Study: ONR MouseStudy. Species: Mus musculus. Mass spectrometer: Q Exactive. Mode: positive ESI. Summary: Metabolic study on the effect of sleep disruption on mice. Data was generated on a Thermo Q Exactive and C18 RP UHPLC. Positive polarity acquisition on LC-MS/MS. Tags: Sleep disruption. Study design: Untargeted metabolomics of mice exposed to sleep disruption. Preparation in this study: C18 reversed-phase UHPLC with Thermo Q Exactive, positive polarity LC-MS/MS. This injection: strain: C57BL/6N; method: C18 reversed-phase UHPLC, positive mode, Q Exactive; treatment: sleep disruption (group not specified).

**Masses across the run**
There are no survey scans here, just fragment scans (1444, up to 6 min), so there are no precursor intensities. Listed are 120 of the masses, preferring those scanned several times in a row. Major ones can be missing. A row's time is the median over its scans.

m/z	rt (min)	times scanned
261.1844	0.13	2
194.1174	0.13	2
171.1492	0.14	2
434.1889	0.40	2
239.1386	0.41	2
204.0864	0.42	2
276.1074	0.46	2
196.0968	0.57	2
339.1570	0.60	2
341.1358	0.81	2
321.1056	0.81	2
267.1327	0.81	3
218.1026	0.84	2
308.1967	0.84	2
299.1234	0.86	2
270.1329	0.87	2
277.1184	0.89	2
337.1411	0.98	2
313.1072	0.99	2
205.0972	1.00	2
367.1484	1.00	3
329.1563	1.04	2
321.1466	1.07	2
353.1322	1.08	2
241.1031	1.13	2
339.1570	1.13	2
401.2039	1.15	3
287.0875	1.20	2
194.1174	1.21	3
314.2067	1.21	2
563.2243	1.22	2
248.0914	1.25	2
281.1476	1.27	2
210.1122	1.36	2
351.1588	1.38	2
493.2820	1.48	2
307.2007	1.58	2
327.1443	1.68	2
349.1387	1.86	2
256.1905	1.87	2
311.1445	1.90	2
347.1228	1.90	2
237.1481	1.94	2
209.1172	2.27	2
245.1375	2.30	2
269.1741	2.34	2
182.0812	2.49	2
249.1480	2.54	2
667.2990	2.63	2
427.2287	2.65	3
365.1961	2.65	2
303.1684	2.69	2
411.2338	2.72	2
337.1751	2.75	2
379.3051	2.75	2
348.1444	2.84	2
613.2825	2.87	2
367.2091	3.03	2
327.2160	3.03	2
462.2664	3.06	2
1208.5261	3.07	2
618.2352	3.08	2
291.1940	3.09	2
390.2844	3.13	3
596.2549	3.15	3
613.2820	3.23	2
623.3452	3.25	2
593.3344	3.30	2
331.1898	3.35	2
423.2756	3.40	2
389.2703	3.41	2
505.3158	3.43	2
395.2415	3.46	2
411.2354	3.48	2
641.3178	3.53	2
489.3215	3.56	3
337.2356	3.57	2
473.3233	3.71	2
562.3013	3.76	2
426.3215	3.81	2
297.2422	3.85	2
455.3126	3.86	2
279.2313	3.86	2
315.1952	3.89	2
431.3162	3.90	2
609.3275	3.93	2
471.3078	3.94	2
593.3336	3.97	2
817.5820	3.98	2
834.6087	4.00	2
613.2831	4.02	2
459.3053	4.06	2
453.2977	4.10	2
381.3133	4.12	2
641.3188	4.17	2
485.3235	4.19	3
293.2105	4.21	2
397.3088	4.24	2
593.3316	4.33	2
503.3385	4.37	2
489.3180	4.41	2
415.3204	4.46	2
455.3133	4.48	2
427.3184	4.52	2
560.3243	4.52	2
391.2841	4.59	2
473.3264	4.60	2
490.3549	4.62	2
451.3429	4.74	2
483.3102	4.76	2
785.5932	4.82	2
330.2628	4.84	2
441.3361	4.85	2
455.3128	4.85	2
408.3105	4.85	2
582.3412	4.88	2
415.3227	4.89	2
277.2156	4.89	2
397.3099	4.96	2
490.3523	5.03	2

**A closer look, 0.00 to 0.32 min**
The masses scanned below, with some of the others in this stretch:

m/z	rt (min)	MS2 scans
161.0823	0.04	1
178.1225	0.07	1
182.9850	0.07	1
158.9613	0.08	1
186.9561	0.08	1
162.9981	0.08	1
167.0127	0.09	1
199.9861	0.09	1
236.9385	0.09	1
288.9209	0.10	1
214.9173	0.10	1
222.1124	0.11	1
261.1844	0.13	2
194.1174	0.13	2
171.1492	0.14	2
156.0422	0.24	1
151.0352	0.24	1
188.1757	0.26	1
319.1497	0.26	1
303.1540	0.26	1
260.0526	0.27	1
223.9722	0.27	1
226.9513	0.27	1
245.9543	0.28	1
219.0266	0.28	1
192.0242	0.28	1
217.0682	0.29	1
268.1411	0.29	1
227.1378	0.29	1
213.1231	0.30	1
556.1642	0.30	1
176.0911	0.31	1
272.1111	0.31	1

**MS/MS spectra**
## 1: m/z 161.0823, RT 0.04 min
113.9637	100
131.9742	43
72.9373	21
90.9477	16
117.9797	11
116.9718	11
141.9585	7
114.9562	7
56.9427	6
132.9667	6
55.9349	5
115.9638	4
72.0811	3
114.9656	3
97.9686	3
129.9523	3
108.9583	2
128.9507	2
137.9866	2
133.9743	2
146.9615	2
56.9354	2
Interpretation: Reads as inorganic or metal-containing ion. (p = 0.80)

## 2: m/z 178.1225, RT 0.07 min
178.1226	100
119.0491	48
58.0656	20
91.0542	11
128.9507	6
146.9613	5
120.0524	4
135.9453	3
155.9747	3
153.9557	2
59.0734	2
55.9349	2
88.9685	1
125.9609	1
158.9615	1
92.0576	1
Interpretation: [M]+ of C11H16NO; a weak lead is trimethyl(phenacyl)azanium, C[N+](C)(C)CC(=O)c1ccccc1 or something close to it. (p = 0.51).
Peak formulas, by exact mass:
  m/z 178.1226 precursor
  m/z 119.0491 C8H7O+ (loss of C3H9N)
  m/z 91.0542 C7H7+ (loss of C4H9NO)
  m/z 58.0656 C3H8N+
Chance of each structure for C11H16NO [M]+:
  trimethyl(phenacyl)azanium, C[N+](C)(C)CC(=O)c1ccccc1 0.44
  none of these 0.56

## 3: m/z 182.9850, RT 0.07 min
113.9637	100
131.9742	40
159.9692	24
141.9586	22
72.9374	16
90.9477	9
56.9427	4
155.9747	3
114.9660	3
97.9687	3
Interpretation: Reads as inorganic or metal-containing ion. (p = 0.80)

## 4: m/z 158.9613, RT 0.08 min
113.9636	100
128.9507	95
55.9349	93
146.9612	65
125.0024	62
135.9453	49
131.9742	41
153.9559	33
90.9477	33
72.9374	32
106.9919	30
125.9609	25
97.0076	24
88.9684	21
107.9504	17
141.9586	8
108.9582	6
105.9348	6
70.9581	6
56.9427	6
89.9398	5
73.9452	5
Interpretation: Reads as salt cluster ion. (p = 0.80)

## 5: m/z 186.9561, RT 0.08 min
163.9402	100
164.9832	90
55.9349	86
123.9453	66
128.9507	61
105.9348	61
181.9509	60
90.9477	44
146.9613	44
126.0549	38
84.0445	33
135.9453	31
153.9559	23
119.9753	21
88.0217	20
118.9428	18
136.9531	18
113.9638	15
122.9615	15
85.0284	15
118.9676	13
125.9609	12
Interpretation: Reads as inorganic or metal-containing ion. (p = 0.80)

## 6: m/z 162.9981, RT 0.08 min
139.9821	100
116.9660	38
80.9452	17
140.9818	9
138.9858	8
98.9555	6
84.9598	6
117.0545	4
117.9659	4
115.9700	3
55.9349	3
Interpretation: Reads as inorganic or metal-containing ion. (p = 0.80)

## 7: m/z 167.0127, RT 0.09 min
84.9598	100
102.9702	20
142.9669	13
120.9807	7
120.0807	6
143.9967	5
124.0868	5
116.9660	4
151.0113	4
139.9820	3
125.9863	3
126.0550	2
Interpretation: Probably not a sample metabolite as such: calcium adduct ion, CaC5H7N2O2+. (p = 0.86)

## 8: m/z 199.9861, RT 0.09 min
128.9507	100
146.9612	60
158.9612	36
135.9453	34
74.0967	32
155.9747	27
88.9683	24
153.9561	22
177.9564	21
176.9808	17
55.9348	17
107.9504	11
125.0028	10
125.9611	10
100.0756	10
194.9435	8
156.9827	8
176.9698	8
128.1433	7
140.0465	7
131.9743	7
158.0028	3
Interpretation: Reads as inorganic or metal-containing ion. (p = 0.80)

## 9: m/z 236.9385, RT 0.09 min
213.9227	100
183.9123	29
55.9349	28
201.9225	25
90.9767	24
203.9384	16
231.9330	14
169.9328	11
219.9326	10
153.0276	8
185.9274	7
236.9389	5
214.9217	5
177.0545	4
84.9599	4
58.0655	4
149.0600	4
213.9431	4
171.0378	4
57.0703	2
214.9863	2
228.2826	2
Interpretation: Reads as inorganic or metal-containing ion. (p = 0.80)

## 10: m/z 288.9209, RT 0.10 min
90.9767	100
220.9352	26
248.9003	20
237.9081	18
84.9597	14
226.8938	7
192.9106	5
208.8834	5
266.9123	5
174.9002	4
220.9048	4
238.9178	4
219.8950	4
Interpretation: Reads as inorganic or metal-containing ion. (p = 0.80)

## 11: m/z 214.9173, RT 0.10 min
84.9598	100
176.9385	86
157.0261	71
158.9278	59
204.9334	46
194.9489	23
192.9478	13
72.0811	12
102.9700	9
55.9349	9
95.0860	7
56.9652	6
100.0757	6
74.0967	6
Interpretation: Reads as inorganic or metal-containing ion. (p = 0.80)

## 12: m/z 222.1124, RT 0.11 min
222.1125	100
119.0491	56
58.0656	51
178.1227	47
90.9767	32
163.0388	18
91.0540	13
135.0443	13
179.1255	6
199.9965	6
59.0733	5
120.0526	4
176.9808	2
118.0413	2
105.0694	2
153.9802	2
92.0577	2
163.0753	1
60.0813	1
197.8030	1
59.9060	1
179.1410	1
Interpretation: Ion formula C12H16NO3+; adduct and structure open. (p = 1.00).
Peak formulas, by exact mass:
  m/z 222.1125 precursor
  m/z 178.1227 C11H16NO+ (loss of CO2)
  m/z 163.0388 C9H7O3+ (loss of C3H9N)
  m/z 135.0443 C8H7O2+ (loss of C4H9NO)
  m/z 119.0491 C8H7O+
  m/z 91.0540 C7H7+
  m/z 58.0656 C3H8N+
Chance of each structure for C12H16NO3 [M]+:
  C[N+](C)(C)CC(=O)c1ccc(C(=O)O)cc1 (in silico) 0.09
  C[N+](C)(C)C(C(=O)O)C(=O)c1ccccc1 (in silico) 0.07
  none of these 0.84

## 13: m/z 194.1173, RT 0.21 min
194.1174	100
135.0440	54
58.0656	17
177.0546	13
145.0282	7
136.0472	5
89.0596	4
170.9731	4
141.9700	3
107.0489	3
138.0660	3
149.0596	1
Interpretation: Ion formula C11H16NO2+; adduct and structure open. (p = 1.00).
Peak formulas, by exact mass:
  m/z 194.1174 precursor
  m/z 135.0440 C8H7O2+ (loss of C3H9N)
  m/z 107.0489 C7H7O+ (loss of C4H9NO)
  m/z 58.0656 C3H8N+
Chance of each structure for C11H16NO2 [M]+:
  (4-carboxyphenyl)methyl-trimethylazanium, C[N+](C)(C)Cc1ccc(C(=O)O)cc1 0.15
  none of these 0.85

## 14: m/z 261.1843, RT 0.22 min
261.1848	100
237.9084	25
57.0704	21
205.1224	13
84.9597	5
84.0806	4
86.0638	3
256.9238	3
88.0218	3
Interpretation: Precursor loses C4H8 to 205.1224. Fragments with one fitting formula: 84.0806 C5H10N+, 57.0704 C4H9+. Often a marker: 84.0806 (lysine or pipecolate immonium); isomers are possible.

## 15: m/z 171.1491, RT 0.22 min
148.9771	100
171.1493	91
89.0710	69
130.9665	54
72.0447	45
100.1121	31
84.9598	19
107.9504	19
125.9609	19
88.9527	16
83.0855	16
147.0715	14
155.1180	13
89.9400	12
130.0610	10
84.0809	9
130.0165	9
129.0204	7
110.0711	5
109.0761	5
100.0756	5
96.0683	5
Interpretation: Ion C9H19N2O+, likely [M+H]+ of C9H18N2O; structure open. Some main peaks are unassigned, so the spectrum may be mixed.

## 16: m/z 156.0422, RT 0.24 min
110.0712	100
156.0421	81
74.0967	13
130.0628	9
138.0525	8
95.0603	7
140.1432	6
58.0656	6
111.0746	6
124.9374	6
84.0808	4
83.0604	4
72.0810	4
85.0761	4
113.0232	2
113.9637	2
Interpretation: Ion formula probably C3H11NO4P+. This spectrum alone may not be enough to confirm it. Some main peaks are unassigned, so the spectrum may be mixed.

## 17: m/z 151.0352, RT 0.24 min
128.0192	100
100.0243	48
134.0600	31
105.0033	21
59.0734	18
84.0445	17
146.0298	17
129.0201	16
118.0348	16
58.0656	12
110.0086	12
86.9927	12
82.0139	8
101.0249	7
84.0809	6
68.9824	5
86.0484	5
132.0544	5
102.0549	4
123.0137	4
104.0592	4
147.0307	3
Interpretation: Probably not a sample metabolite as such: magnesium adduct ion, MgC5H7N2O2+. (p = 0.65)

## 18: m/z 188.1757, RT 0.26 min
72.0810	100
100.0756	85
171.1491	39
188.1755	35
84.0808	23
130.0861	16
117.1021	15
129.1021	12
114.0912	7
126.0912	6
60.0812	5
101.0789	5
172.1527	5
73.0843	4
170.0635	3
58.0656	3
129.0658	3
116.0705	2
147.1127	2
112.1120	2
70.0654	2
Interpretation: Putatively N1-Acetylspermidine (C9H21N3O, [M+H]+): CC(=O)NCCCNCCCCN.
Peak formulas, by exact mass:
  m/z 188.1755 precursor
  m/z 171.1491 C9H19N2O+ (loss of NH3)
  m/z 129.1021 C6H13N2O+ (piece *CNCCCNC(C)=O)
  m/z 117.1021 C5H13N2O+ (piece *NCCCNC(C)=O)
  m/z 114.0912 C6H12NO+ (loss of C3H10N2)
  m/z 112.1120 C7H14N+ (loss of C2H8N2O)
  m/z 100.0756 C5H10NO+ (piece *CCCNC(C)=O)
  m/z 84.0808 C5H10N+
  m/z 72.0810 C4H10N+ (piece *CCCCN)
  m/z 70.0654 C4H8N+
  m/z 60.0812 C3H10N+
  m/z 58.0656 C3H8N+

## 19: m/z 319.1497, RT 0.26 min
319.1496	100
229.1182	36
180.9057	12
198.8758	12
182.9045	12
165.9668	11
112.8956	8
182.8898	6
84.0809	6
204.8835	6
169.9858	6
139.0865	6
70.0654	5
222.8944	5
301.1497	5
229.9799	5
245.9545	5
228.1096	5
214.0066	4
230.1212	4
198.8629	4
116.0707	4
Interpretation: Ion formula C13H23N2O7+; adduct and structure open. A better scan would help confirm this.

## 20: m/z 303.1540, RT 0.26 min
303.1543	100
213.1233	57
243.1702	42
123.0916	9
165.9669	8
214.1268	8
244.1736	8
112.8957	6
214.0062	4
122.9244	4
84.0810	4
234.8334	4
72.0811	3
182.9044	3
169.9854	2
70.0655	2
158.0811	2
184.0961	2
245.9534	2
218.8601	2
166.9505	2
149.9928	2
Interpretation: Precursor loses C6H12O6 to 123.0916. Tentative formulas, best first: C13H23N2O6+ 0.62. The first would be C13H22N2O6 as [M+H]+. Under C13H23N2O6+: fragments: 213.1233 C10H17N2O3+, 158.0811 C7H12NO3+, 123.0916 C7H11N2+, 84.0810 C5H10N+, 72.0811 C4H10N+, 70.0655 C4H8N+.

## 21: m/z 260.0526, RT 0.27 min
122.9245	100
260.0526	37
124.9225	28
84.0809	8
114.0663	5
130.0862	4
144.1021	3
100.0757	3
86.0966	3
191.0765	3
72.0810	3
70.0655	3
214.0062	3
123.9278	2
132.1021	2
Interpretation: Ion formula probably C6H15NO8P+. A better scan would help confirm this. Some main peaks are unassigned, so the spectrum may be mixed.

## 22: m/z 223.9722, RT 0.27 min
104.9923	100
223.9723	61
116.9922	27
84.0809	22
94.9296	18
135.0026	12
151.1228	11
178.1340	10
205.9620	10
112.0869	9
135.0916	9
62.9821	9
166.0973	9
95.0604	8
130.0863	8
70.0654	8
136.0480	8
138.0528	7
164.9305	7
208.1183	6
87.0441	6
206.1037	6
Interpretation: Precursor loses C5H7NO3 to 94.9296.

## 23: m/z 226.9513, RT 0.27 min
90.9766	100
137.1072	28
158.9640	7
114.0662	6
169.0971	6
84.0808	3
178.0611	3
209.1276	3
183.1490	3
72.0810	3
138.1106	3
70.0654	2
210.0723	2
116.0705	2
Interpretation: Reads as salt cluster ion. (p = 0.97)

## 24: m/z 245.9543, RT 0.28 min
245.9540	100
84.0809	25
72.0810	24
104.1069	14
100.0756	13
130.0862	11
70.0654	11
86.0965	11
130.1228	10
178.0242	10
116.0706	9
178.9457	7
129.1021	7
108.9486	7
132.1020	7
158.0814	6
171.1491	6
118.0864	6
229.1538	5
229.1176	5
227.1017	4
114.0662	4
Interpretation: Unknown.

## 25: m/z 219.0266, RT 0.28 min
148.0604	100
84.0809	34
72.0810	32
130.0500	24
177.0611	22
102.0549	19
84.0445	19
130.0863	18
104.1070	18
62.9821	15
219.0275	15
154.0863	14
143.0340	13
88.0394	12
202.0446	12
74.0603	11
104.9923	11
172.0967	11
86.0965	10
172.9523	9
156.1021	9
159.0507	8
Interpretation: Fragments with one fitting formula: 130.0500 C5H8NO3+, 102.0549 C4H8NO2+, 88.0394 C3H6NO2+, 84.0445 C4H6NO+, 74.0603 C3H8NO+. Often a marker: 84.0445 (glutamate or glutamine fragment); isomers are possible.

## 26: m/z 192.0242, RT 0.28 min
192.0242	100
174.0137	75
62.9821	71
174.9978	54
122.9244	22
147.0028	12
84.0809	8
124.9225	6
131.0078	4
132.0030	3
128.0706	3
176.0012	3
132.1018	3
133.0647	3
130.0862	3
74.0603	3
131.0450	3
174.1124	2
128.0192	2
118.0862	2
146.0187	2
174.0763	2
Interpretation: Precursor loses NH3 to 174.9978, H2O to 174.0137, CH3NO to 147.0028, C5H7NO3 to 62.9821.

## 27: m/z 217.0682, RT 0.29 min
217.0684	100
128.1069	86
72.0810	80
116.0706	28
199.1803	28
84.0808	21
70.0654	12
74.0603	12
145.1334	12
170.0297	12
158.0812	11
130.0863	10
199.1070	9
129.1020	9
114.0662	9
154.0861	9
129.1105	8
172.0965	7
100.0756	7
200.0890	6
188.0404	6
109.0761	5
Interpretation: Fragments with one fitting formula: 109.0761 C6H9N2+, 74.0603 C3H8NO+, 70.0654 C4H8N+.

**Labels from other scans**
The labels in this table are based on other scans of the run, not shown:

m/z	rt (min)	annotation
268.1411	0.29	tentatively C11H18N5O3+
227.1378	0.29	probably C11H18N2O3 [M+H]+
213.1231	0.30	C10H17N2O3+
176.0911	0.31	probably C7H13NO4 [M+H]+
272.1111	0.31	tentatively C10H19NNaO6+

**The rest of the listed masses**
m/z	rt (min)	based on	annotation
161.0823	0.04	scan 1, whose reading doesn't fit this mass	unassigned
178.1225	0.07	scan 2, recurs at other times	tentatively trimethyl(phenacyl)azanium or an isomer, C11H16NO [M]+ (perhaps background, or a peak's tail)
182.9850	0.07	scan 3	probably an inorganic or metal-containing ion
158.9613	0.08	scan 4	probably a salt cluster ion
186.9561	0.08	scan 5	probably an inorganic or metal-containing ion
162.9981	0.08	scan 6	probably an inorganic or metal-containing ion
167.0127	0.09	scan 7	probably a calcium adduct ion
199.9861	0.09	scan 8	probably an inorganic or metal-containing ion
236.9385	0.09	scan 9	probably an inorganic or metal-containing ion
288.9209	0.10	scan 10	probably an inorganic or metal-containing ion
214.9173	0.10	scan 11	probably an inorganic or metal-containing ion
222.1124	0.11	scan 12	C12H16NO3+
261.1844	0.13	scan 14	unassigned
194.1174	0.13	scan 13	C11H16NO2+
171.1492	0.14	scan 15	probably C9H18N2O [M+H]+ (the spectrum may be mixed)
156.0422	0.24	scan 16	tentatively C3H11NO4P+ (the spectrum may be mixed)
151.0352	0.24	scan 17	probably a magnesium adduct ion
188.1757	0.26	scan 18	putatively N1-Acetylspermidine, C9H21N3O [M+H]+
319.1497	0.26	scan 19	probably C13H23N2O7+
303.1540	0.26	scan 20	unassigned
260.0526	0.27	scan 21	tentatively C6H15NO8P+ (the spectrum may be mixed)
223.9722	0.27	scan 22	unassigned
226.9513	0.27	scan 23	probably a salt cluster ion
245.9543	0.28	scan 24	unassigned
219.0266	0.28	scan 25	unassigned
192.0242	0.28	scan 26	unassigned
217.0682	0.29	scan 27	unassigned
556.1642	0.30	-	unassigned